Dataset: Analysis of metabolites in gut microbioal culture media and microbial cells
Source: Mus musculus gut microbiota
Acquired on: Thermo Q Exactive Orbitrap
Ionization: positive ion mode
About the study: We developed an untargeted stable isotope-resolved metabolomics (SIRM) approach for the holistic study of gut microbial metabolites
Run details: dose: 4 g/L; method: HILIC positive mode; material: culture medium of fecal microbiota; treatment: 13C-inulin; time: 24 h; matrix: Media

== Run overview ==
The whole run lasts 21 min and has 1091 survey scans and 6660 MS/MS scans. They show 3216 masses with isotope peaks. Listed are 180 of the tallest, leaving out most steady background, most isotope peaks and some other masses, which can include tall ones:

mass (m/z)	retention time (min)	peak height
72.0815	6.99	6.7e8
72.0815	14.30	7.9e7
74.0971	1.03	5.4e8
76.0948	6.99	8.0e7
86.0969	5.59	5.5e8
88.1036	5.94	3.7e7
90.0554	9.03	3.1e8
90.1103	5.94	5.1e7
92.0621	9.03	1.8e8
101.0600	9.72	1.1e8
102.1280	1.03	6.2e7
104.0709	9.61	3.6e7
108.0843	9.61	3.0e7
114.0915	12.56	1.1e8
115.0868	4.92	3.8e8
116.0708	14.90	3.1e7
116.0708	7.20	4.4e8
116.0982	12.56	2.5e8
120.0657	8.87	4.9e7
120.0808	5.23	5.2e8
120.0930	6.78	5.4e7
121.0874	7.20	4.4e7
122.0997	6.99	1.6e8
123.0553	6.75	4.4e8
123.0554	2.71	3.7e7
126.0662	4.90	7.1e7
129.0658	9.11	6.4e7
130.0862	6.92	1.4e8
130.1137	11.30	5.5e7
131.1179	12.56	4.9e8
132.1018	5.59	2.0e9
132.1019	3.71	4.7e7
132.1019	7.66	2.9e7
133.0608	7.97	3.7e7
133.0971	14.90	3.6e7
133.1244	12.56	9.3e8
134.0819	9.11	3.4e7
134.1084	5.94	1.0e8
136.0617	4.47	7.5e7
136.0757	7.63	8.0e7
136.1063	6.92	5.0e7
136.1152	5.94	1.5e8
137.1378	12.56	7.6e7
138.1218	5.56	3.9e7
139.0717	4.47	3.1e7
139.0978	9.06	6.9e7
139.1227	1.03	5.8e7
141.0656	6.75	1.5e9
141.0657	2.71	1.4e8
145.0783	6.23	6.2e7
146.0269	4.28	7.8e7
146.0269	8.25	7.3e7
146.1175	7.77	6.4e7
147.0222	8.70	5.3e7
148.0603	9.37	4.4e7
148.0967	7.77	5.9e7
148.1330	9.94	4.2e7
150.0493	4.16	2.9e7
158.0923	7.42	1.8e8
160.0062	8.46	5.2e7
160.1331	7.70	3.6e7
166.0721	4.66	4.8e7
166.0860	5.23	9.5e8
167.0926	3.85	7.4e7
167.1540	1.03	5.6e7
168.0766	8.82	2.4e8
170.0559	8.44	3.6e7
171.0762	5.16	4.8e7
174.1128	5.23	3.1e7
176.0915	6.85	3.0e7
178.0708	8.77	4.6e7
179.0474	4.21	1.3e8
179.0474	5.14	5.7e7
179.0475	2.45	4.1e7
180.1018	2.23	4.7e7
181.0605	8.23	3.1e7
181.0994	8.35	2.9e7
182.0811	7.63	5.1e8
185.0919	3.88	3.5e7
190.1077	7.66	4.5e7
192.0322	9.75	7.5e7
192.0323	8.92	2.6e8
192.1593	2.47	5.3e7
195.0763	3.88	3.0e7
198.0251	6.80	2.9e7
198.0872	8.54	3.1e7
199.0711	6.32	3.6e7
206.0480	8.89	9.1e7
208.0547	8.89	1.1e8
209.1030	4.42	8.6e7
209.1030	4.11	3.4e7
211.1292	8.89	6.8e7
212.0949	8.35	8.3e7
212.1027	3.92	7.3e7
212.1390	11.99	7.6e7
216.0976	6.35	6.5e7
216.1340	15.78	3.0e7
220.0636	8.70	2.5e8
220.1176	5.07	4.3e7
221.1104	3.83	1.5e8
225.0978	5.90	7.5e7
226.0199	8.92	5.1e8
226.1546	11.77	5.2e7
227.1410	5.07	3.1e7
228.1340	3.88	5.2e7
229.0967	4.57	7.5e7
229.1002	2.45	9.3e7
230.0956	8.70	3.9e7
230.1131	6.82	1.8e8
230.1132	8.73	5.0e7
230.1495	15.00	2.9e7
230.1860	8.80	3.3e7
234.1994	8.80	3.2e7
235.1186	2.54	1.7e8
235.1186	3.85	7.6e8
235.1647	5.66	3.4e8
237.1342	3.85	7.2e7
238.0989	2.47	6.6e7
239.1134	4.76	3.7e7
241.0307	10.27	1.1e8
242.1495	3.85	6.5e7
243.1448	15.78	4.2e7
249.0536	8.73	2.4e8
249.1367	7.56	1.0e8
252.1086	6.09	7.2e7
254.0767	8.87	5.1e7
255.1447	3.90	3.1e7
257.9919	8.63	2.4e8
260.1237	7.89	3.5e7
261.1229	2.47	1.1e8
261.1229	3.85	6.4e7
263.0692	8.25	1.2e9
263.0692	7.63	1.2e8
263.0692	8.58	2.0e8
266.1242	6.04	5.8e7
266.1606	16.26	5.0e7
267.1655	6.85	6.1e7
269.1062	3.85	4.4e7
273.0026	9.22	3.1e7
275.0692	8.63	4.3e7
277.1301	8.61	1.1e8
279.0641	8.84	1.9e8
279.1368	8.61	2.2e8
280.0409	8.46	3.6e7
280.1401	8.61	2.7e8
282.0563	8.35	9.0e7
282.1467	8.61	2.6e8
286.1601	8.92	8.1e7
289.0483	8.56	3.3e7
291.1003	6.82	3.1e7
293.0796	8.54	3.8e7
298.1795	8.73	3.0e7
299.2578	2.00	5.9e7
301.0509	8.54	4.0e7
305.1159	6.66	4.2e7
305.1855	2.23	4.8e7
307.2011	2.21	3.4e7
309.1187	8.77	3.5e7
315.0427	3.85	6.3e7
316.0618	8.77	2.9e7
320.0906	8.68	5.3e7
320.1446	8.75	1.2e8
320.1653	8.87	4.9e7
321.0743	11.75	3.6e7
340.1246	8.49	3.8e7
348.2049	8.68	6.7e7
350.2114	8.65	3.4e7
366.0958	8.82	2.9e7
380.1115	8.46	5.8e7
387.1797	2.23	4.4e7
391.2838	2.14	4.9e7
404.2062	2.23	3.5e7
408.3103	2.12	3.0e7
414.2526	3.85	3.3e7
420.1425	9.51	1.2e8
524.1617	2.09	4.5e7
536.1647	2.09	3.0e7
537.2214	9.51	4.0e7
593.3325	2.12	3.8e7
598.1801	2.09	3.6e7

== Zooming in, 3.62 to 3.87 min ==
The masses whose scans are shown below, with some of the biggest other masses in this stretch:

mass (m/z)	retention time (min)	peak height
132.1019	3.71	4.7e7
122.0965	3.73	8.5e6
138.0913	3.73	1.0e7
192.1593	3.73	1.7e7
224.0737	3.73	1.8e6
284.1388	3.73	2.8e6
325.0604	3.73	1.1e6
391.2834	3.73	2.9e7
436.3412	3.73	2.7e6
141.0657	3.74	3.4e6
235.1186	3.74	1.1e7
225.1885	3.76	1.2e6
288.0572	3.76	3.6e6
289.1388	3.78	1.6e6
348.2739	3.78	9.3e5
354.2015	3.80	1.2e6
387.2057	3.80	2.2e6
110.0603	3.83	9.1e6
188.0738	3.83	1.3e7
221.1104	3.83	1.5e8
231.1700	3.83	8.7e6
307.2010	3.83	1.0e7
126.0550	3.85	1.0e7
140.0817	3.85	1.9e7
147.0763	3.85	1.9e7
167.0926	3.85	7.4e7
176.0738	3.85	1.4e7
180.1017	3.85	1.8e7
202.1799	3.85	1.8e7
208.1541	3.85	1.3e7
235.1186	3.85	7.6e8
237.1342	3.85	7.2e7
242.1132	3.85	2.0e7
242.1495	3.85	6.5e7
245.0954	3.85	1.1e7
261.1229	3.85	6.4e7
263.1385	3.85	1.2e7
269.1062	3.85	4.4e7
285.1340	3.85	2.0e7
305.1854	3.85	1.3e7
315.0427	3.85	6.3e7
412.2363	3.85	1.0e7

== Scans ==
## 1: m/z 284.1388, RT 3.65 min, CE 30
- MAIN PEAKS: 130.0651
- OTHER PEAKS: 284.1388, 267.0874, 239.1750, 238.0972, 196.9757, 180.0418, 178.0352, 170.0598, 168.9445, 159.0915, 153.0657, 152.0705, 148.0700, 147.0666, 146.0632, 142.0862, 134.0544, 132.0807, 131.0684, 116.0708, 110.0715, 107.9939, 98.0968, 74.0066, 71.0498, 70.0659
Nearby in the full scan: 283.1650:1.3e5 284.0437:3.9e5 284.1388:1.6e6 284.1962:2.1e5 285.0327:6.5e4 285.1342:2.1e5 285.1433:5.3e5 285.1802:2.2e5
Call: Peaks explained: 170.0598 C11H8NO+, 130.0651 C9H8N+, 116.0708 C5H10NO2+, 70.0659 C4H8N+. [M+H]+ of C16H17N3O2; a weak lead is cyclo(L-Trp-L-Pro), O=C1NC(Cc2c[nH]c3ccccc23)C(=O)N2CCCC12 or something close to it. Estimated probability 0.54.

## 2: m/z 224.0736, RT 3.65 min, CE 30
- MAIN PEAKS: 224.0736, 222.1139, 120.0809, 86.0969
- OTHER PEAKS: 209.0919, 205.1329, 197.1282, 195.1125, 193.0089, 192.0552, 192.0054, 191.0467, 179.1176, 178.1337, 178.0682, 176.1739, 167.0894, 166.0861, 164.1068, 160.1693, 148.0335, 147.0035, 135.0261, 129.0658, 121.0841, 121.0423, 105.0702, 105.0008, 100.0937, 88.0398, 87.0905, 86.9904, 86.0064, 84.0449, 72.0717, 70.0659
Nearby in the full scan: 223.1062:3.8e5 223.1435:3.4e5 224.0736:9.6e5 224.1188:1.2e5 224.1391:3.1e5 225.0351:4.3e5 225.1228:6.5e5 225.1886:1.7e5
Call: Losses from the precursor: CH2O2 to 178.0682. Ion formula probably C11H14NO2S+. Estimated probability 0.61. Class: Carboxylic acids and derivatives.

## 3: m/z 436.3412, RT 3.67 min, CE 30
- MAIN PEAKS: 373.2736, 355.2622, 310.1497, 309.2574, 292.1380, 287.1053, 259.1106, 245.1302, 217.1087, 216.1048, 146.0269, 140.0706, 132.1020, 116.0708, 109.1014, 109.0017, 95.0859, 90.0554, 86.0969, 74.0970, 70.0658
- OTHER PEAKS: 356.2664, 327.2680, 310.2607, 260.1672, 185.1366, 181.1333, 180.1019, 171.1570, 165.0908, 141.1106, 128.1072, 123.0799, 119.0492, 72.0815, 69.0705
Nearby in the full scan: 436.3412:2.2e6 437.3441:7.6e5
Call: Ion formula probably C26H46NO4+. This spectrum alone may not be enough to confirm it.

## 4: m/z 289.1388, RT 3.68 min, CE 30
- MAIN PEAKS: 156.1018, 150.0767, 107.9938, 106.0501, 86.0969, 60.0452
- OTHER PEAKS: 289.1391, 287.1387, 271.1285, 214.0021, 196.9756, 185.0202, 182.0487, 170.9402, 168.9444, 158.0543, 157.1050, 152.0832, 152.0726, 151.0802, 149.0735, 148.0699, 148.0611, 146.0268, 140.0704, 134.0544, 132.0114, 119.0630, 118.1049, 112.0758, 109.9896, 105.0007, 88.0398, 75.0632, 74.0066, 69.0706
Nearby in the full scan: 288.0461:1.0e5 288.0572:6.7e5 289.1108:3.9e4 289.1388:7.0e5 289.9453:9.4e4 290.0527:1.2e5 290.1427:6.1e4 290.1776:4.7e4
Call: Assigned product ions: 156.1018 C8H14NO2+, 150.0767 C5H12NO4+, 107.9938 CH2NO5+, 106.0501 C3H8NO3+. Ion formula probably C12H21N2O6+. Estimated probability 0.58. Class: Carboxylic acids and derivatives.

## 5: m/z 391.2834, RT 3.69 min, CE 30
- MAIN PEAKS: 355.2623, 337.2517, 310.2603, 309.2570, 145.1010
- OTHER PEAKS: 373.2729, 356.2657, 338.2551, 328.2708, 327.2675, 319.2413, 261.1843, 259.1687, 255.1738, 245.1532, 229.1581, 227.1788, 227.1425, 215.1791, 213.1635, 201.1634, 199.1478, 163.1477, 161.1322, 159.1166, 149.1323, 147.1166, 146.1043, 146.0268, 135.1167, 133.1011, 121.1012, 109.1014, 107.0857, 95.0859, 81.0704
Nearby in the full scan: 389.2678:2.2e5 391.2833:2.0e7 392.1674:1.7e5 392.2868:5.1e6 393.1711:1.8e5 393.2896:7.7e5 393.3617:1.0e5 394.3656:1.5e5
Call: Neutral losses: H4O2 (two waters) to 355.2623. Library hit: 12-Ketolithocholic acid; C24H38O4; [M+H]+; CC(CCC(=O)O)C1CCC2C3CCC4CC(O)CCC4(C)C3CC(=O)C12C.

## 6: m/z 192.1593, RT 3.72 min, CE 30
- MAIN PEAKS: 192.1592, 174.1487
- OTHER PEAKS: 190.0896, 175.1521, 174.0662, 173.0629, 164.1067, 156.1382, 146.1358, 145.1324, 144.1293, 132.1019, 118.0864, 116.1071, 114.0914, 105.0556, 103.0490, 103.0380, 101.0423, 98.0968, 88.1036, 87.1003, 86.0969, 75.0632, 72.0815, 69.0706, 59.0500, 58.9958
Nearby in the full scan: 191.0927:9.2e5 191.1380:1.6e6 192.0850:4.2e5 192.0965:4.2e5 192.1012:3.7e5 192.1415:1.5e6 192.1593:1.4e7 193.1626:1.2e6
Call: Peaks explained: 174.1487 C9H20NO2+, 156.1382 C9H18NO+, 86.0969 C5H12N+. C9H22NO3+; most likely C9H21NO3 as [M+H]+. No structure assigned. Estimated probability 0.98.
Structure candidates for C9H21NO3 [M+H]+, most likely first:
  Triisopropanolamine, CC(O)CN(CC(C)O)CC(C)O, p=0.12
  other, p=0.88

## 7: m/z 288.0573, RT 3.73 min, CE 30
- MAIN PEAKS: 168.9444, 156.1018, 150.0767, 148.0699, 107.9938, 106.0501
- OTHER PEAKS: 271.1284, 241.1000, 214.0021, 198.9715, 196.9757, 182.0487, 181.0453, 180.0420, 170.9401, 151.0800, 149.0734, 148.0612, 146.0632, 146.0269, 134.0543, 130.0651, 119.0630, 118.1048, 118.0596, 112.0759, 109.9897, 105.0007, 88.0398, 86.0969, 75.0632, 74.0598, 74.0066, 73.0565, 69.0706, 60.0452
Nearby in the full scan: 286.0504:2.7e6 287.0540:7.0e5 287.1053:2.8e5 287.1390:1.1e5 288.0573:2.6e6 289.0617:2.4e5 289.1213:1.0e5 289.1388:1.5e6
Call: Losses from the precursor: C6H12O6 to 107.9938. Fragments with one fitting formula: 88.0398 C3H6NO2+, 86.0969 C5H12N+. Formula candidates: C8H18NO6S2+ 0.32. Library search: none.

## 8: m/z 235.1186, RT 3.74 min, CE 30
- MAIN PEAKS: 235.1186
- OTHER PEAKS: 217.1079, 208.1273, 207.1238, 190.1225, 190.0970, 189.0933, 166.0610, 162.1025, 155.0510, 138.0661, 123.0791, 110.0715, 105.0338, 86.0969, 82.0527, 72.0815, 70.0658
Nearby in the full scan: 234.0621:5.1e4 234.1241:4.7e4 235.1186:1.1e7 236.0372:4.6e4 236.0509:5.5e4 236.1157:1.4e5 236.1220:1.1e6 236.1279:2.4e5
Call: Losses: CO (carbon monoxide) to 207.1238. Diagnostic: 110.0715 histidine immonium, 70.0658 pyrrolinium (proline/pyrrolidine immonium). [M+H]+ of Cyclo(his-pro) (C11H14N4O2); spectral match. O=C1NC(Cc2cnc[nH]2)C(=O)N2CCCC12

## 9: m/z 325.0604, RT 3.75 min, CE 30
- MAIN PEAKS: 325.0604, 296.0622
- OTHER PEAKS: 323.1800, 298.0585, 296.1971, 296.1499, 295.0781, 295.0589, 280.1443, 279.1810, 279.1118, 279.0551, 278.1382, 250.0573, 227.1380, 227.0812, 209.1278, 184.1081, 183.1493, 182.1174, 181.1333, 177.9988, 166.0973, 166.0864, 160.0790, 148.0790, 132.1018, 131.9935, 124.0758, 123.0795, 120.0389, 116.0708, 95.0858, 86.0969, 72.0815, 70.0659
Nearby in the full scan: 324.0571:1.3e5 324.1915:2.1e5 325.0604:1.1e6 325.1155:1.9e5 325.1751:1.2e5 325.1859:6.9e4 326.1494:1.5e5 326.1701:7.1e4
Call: Losses from the precursor: CH2O2 to 279.0551. Fragments with one fitting formula: 166.0973 C8H12N3O+, 124.0758 C7H10NO+, 116.0708 C5H10NO2+, 86.0969 C5H12N+, 70.0659 C4H8N+. Formula: undetermined. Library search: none.

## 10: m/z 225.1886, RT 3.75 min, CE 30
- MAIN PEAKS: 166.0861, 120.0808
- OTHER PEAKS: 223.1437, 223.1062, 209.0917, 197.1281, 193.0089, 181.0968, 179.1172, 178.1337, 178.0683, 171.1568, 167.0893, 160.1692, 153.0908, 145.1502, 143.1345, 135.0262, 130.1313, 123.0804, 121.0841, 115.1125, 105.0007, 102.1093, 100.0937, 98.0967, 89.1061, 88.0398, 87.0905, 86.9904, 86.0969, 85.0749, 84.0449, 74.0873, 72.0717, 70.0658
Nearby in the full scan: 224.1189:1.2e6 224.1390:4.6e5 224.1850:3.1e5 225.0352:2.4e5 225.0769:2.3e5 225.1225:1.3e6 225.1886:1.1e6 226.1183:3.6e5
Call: Formula: undetermined. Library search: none. The spectrum may be mixed.

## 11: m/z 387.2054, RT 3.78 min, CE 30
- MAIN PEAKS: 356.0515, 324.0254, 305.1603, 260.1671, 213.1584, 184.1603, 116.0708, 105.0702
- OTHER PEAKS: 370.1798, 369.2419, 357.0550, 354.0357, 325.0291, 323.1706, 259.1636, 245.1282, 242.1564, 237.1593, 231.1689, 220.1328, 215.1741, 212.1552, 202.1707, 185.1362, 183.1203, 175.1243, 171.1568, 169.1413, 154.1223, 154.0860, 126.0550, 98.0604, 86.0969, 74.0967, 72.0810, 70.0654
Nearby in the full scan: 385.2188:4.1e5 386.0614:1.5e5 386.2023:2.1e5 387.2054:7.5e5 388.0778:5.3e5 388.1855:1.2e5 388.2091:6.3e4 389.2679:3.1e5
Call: Fragments with one fitting formula: 126.0550 C6H8NO2+, 116.0708 C5H10NO2+, 105.0702 C8H9+, 86.0969 C5H12N+, 70.0654 C4H8N+. Formula: undetermined. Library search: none.

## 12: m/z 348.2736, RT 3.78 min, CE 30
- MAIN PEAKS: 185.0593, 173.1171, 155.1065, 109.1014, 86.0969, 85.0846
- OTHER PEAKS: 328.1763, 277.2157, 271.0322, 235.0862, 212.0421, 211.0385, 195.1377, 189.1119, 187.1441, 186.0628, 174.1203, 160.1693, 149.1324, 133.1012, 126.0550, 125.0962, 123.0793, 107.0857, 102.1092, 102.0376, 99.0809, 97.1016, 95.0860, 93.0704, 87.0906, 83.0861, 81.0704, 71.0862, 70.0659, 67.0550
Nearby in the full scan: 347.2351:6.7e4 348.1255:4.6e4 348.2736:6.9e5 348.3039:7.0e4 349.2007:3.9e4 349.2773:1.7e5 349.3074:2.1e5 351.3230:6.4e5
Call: Peaks explained: 173.1171 C9H17O3+, 155.1065 C9H15O2+, 109.1014 C8H13+. Ion formula probably C18H38NO5+. Estimated probability 0.89.

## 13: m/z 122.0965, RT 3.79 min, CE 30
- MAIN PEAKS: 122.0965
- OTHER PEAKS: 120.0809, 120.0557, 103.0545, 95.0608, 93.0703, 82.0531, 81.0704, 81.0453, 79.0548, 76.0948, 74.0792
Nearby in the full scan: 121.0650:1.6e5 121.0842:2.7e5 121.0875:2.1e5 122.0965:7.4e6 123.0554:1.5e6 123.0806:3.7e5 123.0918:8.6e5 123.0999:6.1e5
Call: Composition C8H12N+; not identified further.

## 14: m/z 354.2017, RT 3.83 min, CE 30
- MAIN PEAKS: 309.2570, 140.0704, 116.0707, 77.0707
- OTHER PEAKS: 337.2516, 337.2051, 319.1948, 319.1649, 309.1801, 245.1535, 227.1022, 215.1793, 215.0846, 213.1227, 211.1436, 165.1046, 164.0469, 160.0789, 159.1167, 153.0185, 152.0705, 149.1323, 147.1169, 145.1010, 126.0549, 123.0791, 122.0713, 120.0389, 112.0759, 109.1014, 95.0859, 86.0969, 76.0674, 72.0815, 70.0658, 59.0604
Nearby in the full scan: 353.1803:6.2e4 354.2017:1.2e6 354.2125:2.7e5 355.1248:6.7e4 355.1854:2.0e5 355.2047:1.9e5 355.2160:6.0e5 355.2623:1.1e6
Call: Assigned ions: 211.1436 C11H19N2O2+, 140.0704 C7H10NO2+, 116.0707 C5H10NO2+, 77.0707 C2H9N2O+. C17H28N3O5+; most likely C17H27N3O5 as [M+H]+. No structure assigned. Estimated probability 0.78.

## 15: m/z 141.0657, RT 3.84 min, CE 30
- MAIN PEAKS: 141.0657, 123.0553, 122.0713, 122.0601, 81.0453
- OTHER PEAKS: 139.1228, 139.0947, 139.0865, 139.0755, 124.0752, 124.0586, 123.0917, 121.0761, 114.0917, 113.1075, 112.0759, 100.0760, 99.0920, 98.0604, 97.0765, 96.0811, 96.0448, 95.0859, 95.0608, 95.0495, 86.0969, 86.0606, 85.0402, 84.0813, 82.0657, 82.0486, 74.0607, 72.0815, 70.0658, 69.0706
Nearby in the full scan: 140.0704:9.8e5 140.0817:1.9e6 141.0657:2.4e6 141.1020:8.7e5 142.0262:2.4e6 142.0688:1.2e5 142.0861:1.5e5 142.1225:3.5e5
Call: Losses from the precursor: H2O to 123.0553, C2H4O2 to 81.0453. Peaks explained: 123.0553 C6H7N2O+, 81.0453 C4H5N2+. C6H9N2O2+; most likely C6H8N2O2 as [M+H]+. No structure assigned. Estimated probability 0.89.
Structure candidates for C6H8N2O2 [M+H]+, most likely first:
  imidazole propionate, O=C(O)CCc1c[nH]cn1, p=0.25
  3-(1H-imidazol-2-yl)propanoic acid, O=C(O)CCc1ncc[nH]1, p=0.05
  other, p=0.70

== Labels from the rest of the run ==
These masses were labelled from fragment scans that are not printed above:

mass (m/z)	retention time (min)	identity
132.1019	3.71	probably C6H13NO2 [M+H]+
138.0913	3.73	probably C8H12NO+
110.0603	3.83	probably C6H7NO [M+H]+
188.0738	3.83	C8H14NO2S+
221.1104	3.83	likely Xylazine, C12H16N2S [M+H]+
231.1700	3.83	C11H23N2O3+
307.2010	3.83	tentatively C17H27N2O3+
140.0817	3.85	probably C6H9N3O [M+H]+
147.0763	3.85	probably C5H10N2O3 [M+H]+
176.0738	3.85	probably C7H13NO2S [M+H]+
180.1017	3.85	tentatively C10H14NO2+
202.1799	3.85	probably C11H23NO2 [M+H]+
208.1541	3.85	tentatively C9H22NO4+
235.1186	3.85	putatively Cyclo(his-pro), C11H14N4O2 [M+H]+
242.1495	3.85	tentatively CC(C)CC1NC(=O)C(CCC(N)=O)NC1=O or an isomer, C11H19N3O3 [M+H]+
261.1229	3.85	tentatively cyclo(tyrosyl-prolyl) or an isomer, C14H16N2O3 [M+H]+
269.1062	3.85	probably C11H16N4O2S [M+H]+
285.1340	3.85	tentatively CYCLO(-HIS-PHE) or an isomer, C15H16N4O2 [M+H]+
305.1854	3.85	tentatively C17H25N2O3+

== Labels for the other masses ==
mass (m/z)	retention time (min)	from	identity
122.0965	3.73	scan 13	probably C8H12N+
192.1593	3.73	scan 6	probably C9H21NO3 [M+H]+
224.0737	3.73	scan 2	tentatively C11H14NO2S+
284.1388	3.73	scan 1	tentatively cyclo(L-Trp-L-Pro) or an isomer, C16H17N3O2 [M+H]+
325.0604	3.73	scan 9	not assigned
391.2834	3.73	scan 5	putatively 12-Ketolithocholic acid, C24H38O4 [M+H]+
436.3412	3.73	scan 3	tentatively C26H46NO4+
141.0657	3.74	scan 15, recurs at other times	probably C6H8N2O2 [M+H]+ (perhaps background, or a peak's tail)
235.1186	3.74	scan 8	putatively Cyclo(his-pro), C11H14N4O2 [M+H]+
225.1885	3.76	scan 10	not assigned
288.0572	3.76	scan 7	not assigned
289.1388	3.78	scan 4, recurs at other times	tentatively C12H21N2O6+ (perhaps background, or a peak's tail)
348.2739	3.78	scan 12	tentatively C18H38NO5+
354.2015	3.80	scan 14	probably C17H27N3O5 [M+H]+
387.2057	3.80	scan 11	not assigned
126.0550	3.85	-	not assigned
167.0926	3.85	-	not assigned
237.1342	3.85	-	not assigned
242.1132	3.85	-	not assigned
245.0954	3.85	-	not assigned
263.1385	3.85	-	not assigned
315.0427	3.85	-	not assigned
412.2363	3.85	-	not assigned